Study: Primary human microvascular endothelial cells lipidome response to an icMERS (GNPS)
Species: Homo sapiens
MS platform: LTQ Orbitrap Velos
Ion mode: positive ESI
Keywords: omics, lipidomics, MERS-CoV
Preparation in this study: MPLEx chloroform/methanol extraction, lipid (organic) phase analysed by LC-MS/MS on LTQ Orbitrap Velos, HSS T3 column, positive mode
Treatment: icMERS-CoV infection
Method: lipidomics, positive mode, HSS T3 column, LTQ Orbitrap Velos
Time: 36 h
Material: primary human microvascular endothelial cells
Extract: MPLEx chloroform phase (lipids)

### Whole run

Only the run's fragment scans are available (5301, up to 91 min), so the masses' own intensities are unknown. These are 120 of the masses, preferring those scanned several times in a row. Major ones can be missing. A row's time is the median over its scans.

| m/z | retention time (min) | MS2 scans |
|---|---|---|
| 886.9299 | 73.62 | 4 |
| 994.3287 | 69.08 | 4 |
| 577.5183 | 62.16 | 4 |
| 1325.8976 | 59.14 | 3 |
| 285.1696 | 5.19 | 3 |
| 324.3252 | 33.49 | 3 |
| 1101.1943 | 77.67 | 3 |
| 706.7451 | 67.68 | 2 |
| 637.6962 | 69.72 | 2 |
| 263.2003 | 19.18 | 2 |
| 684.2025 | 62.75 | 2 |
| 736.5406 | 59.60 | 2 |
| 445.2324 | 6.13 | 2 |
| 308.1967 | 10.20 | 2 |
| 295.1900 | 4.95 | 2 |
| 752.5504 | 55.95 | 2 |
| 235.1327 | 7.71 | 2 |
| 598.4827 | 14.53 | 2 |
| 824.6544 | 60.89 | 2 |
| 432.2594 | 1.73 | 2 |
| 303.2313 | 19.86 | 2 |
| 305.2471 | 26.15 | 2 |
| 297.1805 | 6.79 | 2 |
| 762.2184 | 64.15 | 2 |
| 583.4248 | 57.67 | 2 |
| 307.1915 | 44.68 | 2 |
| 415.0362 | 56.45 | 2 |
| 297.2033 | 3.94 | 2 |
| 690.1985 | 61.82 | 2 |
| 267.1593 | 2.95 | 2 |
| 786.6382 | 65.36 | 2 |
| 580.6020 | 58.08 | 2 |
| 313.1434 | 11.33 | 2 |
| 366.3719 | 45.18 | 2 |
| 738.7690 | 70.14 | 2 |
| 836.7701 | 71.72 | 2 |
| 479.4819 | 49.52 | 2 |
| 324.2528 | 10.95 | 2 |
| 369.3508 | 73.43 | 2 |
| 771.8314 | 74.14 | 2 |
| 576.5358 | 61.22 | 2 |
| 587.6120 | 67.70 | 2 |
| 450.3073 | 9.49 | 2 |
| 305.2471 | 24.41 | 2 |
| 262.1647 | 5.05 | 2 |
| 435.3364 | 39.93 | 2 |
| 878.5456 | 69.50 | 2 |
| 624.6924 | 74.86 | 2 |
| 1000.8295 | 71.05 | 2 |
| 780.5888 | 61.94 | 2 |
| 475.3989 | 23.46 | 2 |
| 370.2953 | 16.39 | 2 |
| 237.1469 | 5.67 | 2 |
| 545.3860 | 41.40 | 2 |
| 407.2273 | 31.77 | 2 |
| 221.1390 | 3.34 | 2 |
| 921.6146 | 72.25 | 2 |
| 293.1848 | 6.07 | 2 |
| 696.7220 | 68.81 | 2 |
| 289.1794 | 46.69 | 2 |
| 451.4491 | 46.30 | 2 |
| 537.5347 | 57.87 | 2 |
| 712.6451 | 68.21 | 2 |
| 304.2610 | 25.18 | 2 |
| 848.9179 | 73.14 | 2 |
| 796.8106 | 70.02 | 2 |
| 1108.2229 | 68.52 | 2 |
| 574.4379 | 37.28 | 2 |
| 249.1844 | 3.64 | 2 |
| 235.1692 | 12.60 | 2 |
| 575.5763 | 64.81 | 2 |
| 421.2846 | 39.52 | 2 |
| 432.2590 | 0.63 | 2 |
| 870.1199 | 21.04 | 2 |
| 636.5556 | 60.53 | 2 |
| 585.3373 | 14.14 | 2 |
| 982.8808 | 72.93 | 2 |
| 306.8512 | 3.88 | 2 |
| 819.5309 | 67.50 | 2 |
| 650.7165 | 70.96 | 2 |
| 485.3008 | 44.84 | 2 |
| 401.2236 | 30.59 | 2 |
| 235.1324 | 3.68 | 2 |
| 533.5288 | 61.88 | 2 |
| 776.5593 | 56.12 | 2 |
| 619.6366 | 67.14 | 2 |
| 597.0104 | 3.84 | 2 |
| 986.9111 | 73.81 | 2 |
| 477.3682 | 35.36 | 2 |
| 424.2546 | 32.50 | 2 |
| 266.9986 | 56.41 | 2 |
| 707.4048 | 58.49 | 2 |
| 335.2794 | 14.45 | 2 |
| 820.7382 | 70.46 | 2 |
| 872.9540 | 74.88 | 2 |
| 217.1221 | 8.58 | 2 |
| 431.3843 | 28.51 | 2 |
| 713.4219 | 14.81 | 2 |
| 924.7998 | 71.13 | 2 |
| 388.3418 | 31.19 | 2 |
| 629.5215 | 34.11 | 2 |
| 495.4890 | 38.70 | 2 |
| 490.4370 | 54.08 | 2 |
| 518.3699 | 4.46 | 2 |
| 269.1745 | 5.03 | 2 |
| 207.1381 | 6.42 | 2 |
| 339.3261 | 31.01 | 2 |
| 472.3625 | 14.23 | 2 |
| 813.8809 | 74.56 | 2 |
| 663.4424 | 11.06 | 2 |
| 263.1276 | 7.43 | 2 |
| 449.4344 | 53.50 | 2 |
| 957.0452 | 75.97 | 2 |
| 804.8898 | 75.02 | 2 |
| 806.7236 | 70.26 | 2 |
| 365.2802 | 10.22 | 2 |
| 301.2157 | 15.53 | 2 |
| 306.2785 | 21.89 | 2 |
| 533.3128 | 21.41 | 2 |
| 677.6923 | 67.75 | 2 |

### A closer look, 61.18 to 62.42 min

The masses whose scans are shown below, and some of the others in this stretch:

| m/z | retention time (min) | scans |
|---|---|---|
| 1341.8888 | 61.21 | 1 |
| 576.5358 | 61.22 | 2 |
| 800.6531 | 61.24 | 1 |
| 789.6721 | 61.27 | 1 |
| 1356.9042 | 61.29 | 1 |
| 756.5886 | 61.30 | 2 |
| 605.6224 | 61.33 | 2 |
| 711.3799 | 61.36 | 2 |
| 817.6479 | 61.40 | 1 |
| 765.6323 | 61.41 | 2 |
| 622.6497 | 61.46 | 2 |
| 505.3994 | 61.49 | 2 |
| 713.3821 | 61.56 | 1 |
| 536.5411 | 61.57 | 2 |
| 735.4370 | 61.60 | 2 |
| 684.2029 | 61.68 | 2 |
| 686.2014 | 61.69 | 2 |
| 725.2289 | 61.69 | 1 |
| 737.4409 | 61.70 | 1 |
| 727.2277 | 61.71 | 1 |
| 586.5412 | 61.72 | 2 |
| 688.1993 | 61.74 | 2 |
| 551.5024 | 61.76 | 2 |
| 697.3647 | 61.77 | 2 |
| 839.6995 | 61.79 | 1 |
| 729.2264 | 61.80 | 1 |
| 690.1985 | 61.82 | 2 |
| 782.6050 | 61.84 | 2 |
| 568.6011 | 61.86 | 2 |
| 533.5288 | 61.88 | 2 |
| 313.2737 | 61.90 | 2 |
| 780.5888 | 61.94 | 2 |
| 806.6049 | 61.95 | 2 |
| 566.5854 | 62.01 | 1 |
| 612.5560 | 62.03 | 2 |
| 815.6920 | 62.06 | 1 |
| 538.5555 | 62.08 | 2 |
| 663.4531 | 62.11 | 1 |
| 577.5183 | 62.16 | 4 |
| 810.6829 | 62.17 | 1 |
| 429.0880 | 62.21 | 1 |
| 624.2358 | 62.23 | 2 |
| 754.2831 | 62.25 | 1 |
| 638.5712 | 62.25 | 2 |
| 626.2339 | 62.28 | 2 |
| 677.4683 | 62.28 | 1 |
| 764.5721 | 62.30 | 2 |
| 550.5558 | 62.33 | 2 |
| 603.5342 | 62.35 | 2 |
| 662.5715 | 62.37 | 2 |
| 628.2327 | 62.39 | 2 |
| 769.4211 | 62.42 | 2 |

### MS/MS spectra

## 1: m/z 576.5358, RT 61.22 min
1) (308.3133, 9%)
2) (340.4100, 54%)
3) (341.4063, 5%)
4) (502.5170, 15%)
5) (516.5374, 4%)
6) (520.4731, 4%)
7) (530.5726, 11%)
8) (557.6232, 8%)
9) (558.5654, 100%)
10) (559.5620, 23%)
Reads as inorganic or metal-containing ion.

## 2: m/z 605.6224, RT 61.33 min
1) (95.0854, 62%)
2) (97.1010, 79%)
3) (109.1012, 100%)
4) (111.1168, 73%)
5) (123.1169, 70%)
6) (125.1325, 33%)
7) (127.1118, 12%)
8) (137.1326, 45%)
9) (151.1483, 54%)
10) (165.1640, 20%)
C41H81O2+; most likely C41H80O2 as [M+H]+. No structure assigned.
Peak formulas, by exact mass: 95.0854 C7H11+; 97.1010 C7H13+; 109.1012 C8H13+; 111.1168 C8H15+; 123.1169 C9H15+; 125.1325 C9H17+; 127.1118 C8H15O+; 137.1326 C10H17+; 151.1483 C11H19+; 165.1640 C12H21+

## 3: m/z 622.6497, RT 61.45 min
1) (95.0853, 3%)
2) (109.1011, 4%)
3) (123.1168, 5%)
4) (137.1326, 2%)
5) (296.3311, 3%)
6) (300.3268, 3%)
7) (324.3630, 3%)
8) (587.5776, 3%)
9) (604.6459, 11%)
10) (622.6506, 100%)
C41H84NO2+; most likely C41H83NO2 as [M+H]+. No structure assigned.
Peak formulas, by exact mass: 95.0853 C7H11+; 109.1011 C8H13+; 123.1168 C9H15+; 137.1326 C10H17+; 296.3311 C20H42N+; 300.3268 C19H42NO+; 324.3630 C22H46N+; 622.6506 C41H84NO2+ precursor

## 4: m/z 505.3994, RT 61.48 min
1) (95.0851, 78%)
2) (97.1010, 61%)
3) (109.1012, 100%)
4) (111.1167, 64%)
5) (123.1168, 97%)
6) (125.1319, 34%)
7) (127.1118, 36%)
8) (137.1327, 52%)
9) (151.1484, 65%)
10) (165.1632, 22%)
By mass alone: 165.1632 C12H21+, 151.1484 C11H19+, 137.1327 C10H17+, 127.1118 C8H15O+, 125.1319 C9H17+, 123.1168 C9H15+, 111.1167 C8H15+, 109.1012 C8H13+, 97.1010 C7H13+, 95.0851 C7H11+. No confident formula. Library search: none.

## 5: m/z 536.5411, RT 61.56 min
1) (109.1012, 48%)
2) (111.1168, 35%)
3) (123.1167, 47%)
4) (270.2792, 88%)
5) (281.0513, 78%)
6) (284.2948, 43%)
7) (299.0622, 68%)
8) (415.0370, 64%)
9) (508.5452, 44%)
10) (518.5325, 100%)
Neutral losses: H2O to 518.5325. By mass alone: 123.1167 C9H15+, 111.1168 C8H15+, 109.1012 C8H13+. No confident formula. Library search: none.

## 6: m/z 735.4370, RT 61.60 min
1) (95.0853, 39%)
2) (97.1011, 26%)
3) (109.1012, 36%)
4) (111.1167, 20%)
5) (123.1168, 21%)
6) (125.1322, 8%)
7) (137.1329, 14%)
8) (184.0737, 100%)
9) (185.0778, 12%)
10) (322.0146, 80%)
By mass alone: 137.1329 C10H17+, 125.1322 C9H17+, 123.1168 C9H15+, 111.1167 C8H15+, 109.1012 C8H13+, 97.1011 C7H13+, 95.0853 C7H11+. No confident formula. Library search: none.

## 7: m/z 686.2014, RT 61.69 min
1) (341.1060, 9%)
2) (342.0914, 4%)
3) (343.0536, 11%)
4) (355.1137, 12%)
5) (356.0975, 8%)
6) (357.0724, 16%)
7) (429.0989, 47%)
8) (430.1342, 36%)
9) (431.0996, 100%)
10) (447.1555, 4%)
Reads as siloxane background ion. This scan alone may not settle the call.

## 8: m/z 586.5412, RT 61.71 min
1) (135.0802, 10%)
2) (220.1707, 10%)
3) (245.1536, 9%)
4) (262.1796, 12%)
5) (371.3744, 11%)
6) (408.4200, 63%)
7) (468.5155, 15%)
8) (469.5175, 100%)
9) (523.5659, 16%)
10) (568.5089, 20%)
Tentative composition C35H72NO5+. This scan alone may not settle the call.

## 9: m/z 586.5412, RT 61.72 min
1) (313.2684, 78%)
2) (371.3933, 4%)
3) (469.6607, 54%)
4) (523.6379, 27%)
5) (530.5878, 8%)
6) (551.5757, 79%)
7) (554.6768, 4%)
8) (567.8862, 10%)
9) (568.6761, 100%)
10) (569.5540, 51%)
Tentative composition C35H72NO5+. Some main peaks are unassigned, so the spectrum may be mixed.

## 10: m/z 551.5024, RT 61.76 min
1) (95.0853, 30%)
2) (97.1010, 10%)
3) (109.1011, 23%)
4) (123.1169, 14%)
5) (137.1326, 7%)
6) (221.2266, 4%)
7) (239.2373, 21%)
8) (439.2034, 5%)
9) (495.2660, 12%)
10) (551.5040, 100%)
Ion formula C35H67O4+; adduct and structure open.
Peak formulas, by exact mass: 95.0853 C7H11+; 97.1010 C7H13+; 109.1011 C8H13+; 123.1169 C9H15+; 137.1326 C10H17+; 221.2266 C16H29+; 239.2373 C16H31O+; 551.5040 C35H67O4+ precursor

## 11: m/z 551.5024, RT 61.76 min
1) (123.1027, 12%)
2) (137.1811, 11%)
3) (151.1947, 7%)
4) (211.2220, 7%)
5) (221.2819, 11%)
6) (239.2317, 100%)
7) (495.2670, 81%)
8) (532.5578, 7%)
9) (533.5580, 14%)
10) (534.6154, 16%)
Tentative composition C35H67O4+.

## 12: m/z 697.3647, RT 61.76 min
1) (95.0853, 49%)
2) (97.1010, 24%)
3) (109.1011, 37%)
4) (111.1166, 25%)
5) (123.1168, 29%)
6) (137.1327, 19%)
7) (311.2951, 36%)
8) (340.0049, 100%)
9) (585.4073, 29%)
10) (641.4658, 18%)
By mass alone: 137.1327 C10H17+, 123.1168 C9H15+, 111.1166 C8H15+, 109.1011 C8H13+, 97.1010 C7H13+, 95.0853 C7H11+. No confident formula. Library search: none.

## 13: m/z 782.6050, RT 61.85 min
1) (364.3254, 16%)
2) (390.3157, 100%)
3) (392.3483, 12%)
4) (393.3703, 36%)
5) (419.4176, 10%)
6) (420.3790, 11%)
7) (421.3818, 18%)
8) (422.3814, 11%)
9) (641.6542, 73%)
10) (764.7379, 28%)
Likely the lipid PE 40:2 (C45H86NO8P, [M+H-H2O]+).

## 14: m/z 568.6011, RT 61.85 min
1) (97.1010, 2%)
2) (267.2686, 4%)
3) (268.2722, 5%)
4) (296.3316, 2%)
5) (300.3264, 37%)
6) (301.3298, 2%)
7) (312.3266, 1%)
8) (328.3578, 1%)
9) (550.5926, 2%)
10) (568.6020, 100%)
Candidate ion formulas, none certain: C37H78NO2+, score 0.90. If right, neutral C37H77NO2, [M+H]+. Assuming C37H78NO2+: assigned product ions: 550.5926 C37H76NO+, 300.3264 C19H42NO+, 296.3316 C20H42N+, 267.2686 C18H35O+, 97.1010 C7H13+. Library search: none.

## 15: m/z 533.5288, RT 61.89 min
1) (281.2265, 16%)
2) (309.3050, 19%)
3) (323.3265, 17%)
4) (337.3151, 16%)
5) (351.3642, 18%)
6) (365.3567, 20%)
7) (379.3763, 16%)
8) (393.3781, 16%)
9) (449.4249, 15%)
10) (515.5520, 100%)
Tentative composition C36H69O2+. Some main peaks are unassigned, so the spectrum may be mixed.

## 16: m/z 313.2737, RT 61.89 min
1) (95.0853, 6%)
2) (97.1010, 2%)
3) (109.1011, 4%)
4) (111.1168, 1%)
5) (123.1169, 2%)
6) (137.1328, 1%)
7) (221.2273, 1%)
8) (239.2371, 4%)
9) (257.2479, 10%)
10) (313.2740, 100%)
Ion formula C19H37O3+; adduct and structure open.
Peak formulas, by exact mass: 95.0853 C7H11+; 97.1010 C7H13+; 109.1011 C8H13+; 111.1168 C8H15+; 123.1169 C9H15+; 137.1328 C10H17+; 221.2273 C16H29+; 239.2371 C16H31O+; 257.2479 C16H33O2+; 313.2740 C19H37O3+ precursor

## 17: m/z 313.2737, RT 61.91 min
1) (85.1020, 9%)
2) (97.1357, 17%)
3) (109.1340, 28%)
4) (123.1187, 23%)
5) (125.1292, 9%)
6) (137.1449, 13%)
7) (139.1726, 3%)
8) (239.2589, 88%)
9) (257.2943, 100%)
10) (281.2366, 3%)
Ion formula C19H37O3+; adduct and structure open. This scan alone may not settle the call. Some main peaks are unassigned, so the spectrum may be mixed.

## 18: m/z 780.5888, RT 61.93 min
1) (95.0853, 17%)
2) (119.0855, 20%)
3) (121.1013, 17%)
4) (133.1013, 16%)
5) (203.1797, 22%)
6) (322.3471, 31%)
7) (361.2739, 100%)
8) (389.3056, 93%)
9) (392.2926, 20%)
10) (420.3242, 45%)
Ion formula C45H83NO7P+; adduct and structure open. Likely class: Glycerophospholipids.
Peak formulas, by exact mass: 95.0853 C7H11+; 119.0855 C9H11+; 121.1013 C9H13+; 133.1013 C10H13+; 203.1797 C15H23+; 322.3471 C22H44N+; 361.2739 C23H37O3+; 389.3056 C25H41O3+; 392.2926 C20H43NO4P+

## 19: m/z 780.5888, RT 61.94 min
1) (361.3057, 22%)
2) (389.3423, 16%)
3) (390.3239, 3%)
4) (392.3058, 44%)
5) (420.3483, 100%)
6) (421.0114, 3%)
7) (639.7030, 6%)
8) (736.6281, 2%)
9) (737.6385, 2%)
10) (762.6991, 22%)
Ion formula C45H83NO7P+; adduct and structure open. This scan alone may not settle the call.
Peak formulas, by exact mass: 389.3423 C26H45O2+; 420.3483 C26H46NO3+

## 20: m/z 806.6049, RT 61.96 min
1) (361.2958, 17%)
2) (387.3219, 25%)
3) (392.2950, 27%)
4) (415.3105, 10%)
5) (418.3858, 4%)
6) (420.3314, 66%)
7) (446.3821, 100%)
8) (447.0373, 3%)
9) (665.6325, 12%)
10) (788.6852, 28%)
Tentative composition C47H85NO7P+.

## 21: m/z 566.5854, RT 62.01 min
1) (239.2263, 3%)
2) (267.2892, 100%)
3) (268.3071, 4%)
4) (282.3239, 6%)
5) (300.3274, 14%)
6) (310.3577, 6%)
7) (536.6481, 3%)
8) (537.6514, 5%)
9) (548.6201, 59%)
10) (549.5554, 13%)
Tentative composition C37H76NO2+. This scan alone may not settle the call.

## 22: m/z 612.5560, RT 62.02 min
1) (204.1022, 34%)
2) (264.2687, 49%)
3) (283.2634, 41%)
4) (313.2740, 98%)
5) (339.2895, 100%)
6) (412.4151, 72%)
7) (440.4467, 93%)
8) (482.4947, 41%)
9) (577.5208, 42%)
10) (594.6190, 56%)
Ion formula C37H74NO5+; adduct and structure open. Likely class: Glycerolipids.
Peak formulas, by exact mass: 264.2687 C18H34N+; 283.2634 C18H35O2+; 313.2740 C19H37O3+; 339.2895 C21H39O3+; 412.4151 C26H54NO2+; 440.4467 C28H58NO2+; 482.4947 C31H64NO2+; 577.5208 C37H69O4+

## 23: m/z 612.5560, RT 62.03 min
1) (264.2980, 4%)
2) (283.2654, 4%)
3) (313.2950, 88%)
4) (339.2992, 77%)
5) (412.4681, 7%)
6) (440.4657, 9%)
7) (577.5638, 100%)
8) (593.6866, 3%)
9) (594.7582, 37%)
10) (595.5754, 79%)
Reads as inorganic or metal-containing ion.

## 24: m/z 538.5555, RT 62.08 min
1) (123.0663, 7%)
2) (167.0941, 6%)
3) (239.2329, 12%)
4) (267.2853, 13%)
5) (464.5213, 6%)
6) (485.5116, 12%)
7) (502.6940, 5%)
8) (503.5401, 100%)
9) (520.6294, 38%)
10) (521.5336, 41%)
Tentative composition C35H72NO2+.

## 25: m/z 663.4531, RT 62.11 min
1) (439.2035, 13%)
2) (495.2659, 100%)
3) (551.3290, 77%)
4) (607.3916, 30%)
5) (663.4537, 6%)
Likely Tris(2,4-di-tert-butylphenyl)phosphate, CC(C)(C)c1ccc(OP(=O)(Oc2ccc(C(C)(C)C)cc2C(C)(C)C)Oc2ccc(C(C)(C)C)cc2C(C)(C)C)c(C(C)(C)C)c1 or a close isomer (C42H63O4P, [M+H]+). Likely class: Organic phosphoric acids and derivatives.
Peak formulas, by exact mass: 439.2035 C26H32O4P+; 495.2659 C30H40O4P+; 551.3290 C34H48O4P+; 607.3916 C38H56O4P+; 663.4537 C42H64O4P+ precursor
Possible structures for C42H63O4P [M+H]+ (probability): Tris(2,4-di-tert-butylphenyl)phosphate, CC(C)(C)c1ccc(OP(=O)(Oc2ccc(C(C)(C)C)cc2C(C)(C)C)Oc2ccc(C(C)(C)C)cc2C(C)(C)C)c(C(C)(C)C)c1 (40%); tris(3,5-ditert-butylphenyl) phosphate, CC(C)(C)c1cc(OP(=O)(Oc2cc(C(C)(C)C)cc(C(C)(C)C)c2)Oc2cc(C(C)(C)C)cc(C(C)(C)C)c2)cc(C(C)(C)C)c1 (4%); not listed (56%)

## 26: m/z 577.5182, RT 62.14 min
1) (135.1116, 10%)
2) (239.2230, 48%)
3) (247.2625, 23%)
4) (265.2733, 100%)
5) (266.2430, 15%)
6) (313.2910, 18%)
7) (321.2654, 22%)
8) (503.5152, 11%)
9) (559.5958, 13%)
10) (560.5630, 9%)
Ion formula C37H69O4+; adduct and structure open. This scan alone may not settle the call.

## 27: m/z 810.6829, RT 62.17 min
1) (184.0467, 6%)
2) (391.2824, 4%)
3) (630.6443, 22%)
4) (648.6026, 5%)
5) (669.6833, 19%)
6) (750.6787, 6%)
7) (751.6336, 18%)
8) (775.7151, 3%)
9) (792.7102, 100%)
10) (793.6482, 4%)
Tentative composition C48H92NO8+. This scan alone may not settle the call. Some main peaks are unassigned, so the spectrum may be mixed.

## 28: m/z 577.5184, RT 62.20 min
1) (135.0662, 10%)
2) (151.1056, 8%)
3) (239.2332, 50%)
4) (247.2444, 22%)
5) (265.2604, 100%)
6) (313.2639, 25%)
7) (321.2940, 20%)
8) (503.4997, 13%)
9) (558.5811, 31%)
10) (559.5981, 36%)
Tentative composition C37H69O4+.

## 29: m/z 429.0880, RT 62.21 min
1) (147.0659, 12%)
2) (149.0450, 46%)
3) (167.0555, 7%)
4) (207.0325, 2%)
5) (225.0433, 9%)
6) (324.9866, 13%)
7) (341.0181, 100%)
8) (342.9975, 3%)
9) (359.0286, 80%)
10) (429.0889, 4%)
Reads as siloxane background ion.

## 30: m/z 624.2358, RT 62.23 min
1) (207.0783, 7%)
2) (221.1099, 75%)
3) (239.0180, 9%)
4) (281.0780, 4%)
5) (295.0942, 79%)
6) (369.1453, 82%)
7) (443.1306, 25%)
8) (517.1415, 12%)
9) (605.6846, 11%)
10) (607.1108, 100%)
Reads as siloxane background ion. This scan alone may not settle the call.

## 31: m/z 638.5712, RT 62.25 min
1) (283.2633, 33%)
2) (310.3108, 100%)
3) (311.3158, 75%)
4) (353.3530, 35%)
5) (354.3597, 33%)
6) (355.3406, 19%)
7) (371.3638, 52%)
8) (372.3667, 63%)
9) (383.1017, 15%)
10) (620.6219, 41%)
Tentative composition C39H76NO5+.

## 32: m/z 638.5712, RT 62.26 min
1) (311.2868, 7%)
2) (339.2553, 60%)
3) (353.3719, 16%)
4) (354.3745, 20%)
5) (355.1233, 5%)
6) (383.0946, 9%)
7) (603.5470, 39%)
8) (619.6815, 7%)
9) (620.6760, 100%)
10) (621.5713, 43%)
Tentative composition C39H76NO5+. Some main peaks are unassigned, so the spectrum may be mixed.

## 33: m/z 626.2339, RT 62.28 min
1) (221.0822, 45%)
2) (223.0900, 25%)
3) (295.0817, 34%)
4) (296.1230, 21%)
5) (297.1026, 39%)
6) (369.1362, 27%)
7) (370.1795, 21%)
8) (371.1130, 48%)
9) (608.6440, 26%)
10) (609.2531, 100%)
Reads as siloxane background ion. This scan alone may not settle the call.

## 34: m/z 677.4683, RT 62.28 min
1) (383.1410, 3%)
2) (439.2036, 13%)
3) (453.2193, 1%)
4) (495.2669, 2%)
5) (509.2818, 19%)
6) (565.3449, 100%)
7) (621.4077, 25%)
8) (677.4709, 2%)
Tentative composition C43H66O4P+.
Peak formulas, by exact mass: 439.2036 C26H32O4P+; 509.2818 C31H42O4P+; 565.3449 C35H50O4P+; 621.4077 C39H58O4P+; 677.4709 C43H66O4P+ precursor

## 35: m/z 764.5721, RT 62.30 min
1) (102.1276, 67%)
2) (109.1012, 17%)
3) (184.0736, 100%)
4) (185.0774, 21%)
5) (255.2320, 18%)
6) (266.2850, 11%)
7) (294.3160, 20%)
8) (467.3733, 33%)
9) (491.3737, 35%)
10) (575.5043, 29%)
By mass alone: 109.1012 C8H13+, 102.1276 C6H16N+. No confident formula. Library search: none.

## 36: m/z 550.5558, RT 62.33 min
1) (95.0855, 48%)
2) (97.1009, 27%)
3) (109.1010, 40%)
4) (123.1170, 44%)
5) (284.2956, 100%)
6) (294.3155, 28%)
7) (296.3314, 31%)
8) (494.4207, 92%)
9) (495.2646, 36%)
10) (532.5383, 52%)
Ion formula C36H72NO2+; adduct and structure open.
Peak formulas, by exact mass: 95.0855 C7H11+; 97.1009 C7H13+; 109.1010 C8H13+; 123.1170 C9H15+; 284.2956 C18H38NO+; 294.3155 C20H40N+; 296.3314 C20H42N+

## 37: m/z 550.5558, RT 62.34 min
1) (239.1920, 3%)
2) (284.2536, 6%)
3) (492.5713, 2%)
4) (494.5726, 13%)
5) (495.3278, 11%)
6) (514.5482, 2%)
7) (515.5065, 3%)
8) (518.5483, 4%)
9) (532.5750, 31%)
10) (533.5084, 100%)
Tentative composition C36H72NO2+. This scan alone may not settle the call. Some main peaks are unassigned, so the spectrum may be mixed.

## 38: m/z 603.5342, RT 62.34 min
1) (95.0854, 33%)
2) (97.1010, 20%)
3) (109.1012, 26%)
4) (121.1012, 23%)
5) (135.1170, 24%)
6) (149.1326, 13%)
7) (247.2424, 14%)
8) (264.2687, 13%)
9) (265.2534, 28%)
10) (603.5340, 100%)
C39H71O4+; most likely C39H72O5 as [M+H-H2O]+. No structure assigned. Likely class: Glycerolipids.
Peak formulas, by exact mass: 95.0854 C7H11+; 97.1010 C7H13+; 109.1012 C8H13+; 121.1012 C9H13+; 135.1170 C10H15+; 149.1326 C11H17+; 247.2424 C18H31+; 265.2534 C18H33O+; 603.5340 C39H71O4+ precursor

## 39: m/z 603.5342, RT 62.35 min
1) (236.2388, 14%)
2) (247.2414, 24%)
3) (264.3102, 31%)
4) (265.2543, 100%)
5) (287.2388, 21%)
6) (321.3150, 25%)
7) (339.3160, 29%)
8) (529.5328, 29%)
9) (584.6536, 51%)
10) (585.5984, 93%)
Tentative composition C39H71O4+.

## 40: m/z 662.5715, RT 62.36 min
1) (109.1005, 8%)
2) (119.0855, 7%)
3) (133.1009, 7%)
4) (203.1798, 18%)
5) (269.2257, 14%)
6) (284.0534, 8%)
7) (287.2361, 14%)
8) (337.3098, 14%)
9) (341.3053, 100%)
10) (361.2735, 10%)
Tentative: DG 18:0_20:4 (C41H72O5, [M+NH4]+). Chain lengths come from the fragments; sn-positions and double-bond positions are open. Class: diacylglycerol.
Peak formulas, by exact mass: 109.1005 C8H13+; 119.0855 C9H11+; 133.1009 C10H13+; 203.1798 C15H23+; 269.2257 C20H29+; 287.2361 C20H31O+; 341.3053 C21H41O3+; 361.2735 C23H37O3+

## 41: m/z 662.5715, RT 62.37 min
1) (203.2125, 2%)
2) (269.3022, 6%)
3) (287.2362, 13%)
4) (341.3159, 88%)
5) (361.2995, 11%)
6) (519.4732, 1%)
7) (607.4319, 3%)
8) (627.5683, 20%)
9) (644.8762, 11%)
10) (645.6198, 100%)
Tentative composition C41H76NO5+. Some main peaks are unassigned, so the spectrum may be mixed.

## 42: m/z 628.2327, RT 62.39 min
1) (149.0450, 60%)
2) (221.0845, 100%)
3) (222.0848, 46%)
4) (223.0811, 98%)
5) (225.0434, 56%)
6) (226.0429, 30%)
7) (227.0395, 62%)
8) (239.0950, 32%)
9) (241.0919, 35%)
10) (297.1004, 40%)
No confident formula. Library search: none.

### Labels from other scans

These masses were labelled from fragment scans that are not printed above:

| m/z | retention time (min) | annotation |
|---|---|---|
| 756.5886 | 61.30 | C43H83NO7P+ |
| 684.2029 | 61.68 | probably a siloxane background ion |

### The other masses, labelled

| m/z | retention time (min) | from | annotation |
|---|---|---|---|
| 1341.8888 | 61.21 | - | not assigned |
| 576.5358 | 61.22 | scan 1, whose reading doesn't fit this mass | not assigned |
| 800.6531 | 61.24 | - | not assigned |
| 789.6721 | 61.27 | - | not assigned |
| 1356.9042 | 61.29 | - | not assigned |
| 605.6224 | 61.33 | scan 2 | probably C41H80O2 [M+H]+ |
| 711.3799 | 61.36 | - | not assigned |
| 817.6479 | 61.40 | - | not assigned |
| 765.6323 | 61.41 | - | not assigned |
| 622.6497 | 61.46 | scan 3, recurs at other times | probably C41H83NO2 [M+H]+ (perhaps background, or a peak's tail) |
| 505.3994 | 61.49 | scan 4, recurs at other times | not assigned (perhaps background, or a peak's tail) |
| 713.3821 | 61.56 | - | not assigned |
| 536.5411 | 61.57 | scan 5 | not assigned |
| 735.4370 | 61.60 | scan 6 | not assigned |
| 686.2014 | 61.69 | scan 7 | probably a siloxane background ion |
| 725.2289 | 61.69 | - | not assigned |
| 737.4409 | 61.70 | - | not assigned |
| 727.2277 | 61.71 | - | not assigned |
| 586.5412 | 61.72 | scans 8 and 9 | tentatively C35H72NO5+ |
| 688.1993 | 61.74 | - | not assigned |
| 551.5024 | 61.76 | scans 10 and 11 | C35H67O4+ |
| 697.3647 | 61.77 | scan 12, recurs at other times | not assigned (perhaps background, or a peak's tail) |
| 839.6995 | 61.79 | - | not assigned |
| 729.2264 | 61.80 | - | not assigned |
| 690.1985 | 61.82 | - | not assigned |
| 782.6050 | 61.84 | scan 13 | likely PE 40:2, C45H86NO8P [M+H-H2O]+ |
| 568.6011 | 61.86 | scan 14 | not assigned |
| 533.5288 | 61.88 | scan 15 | tentatively C36H69O2+ (the spectrum may be mixed) |
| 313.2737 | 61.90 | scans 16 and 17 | C19H37O3+ |
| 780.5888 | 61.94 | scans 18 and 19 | C45H83NO7P+ |
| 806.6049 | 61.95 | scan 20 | tentatively C47H85NO7P+ |
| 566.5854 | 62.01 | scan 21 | tentatively C37H76NO2+ |
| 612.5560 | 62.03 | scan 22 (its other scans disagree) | C37H74NO5+ |
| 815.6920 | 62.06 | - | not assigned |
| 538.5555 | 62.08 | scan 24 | tentatively C35H72NO2+ |
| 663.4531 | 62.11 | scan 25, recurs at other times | likely Tris(2,4-di-tert-butylphenyl)phosphate or an isomer, C42H63O4P [M+H]+, usually a lab contaminant (perhaps background, or a peak's tail) |
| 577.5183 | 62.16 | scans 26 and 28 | probably C37H69O4+ |
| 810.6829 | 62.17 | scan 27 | tentatively C48H92NO8+ (the spectrum may be mixed) |
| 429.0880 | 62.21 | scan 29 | probably a siloxane background ion |
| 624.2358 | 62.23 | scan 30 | probably a siloxane background ion |
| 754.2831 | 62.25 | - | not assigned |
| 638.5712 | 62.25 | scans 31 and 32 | tentatively C39H76NO5+ |
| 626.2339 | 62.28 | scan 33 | probably a siloxane background ion |
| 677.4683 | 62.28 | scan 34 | tentatively C43H66O4P+ |
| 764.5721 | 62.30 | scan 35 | not assigned |
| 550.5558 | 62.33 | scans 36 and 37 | C36H72NO2+ |
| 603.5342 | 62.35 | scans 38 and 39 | probably C39H72O5 [M+H-H2O]+ |
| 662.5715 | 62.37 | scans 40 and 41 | tentatively DG 18:0_20:4 or an isomer, C41H72O5 [M+NH4]+ |
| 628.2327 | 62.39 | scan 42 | not assigned |
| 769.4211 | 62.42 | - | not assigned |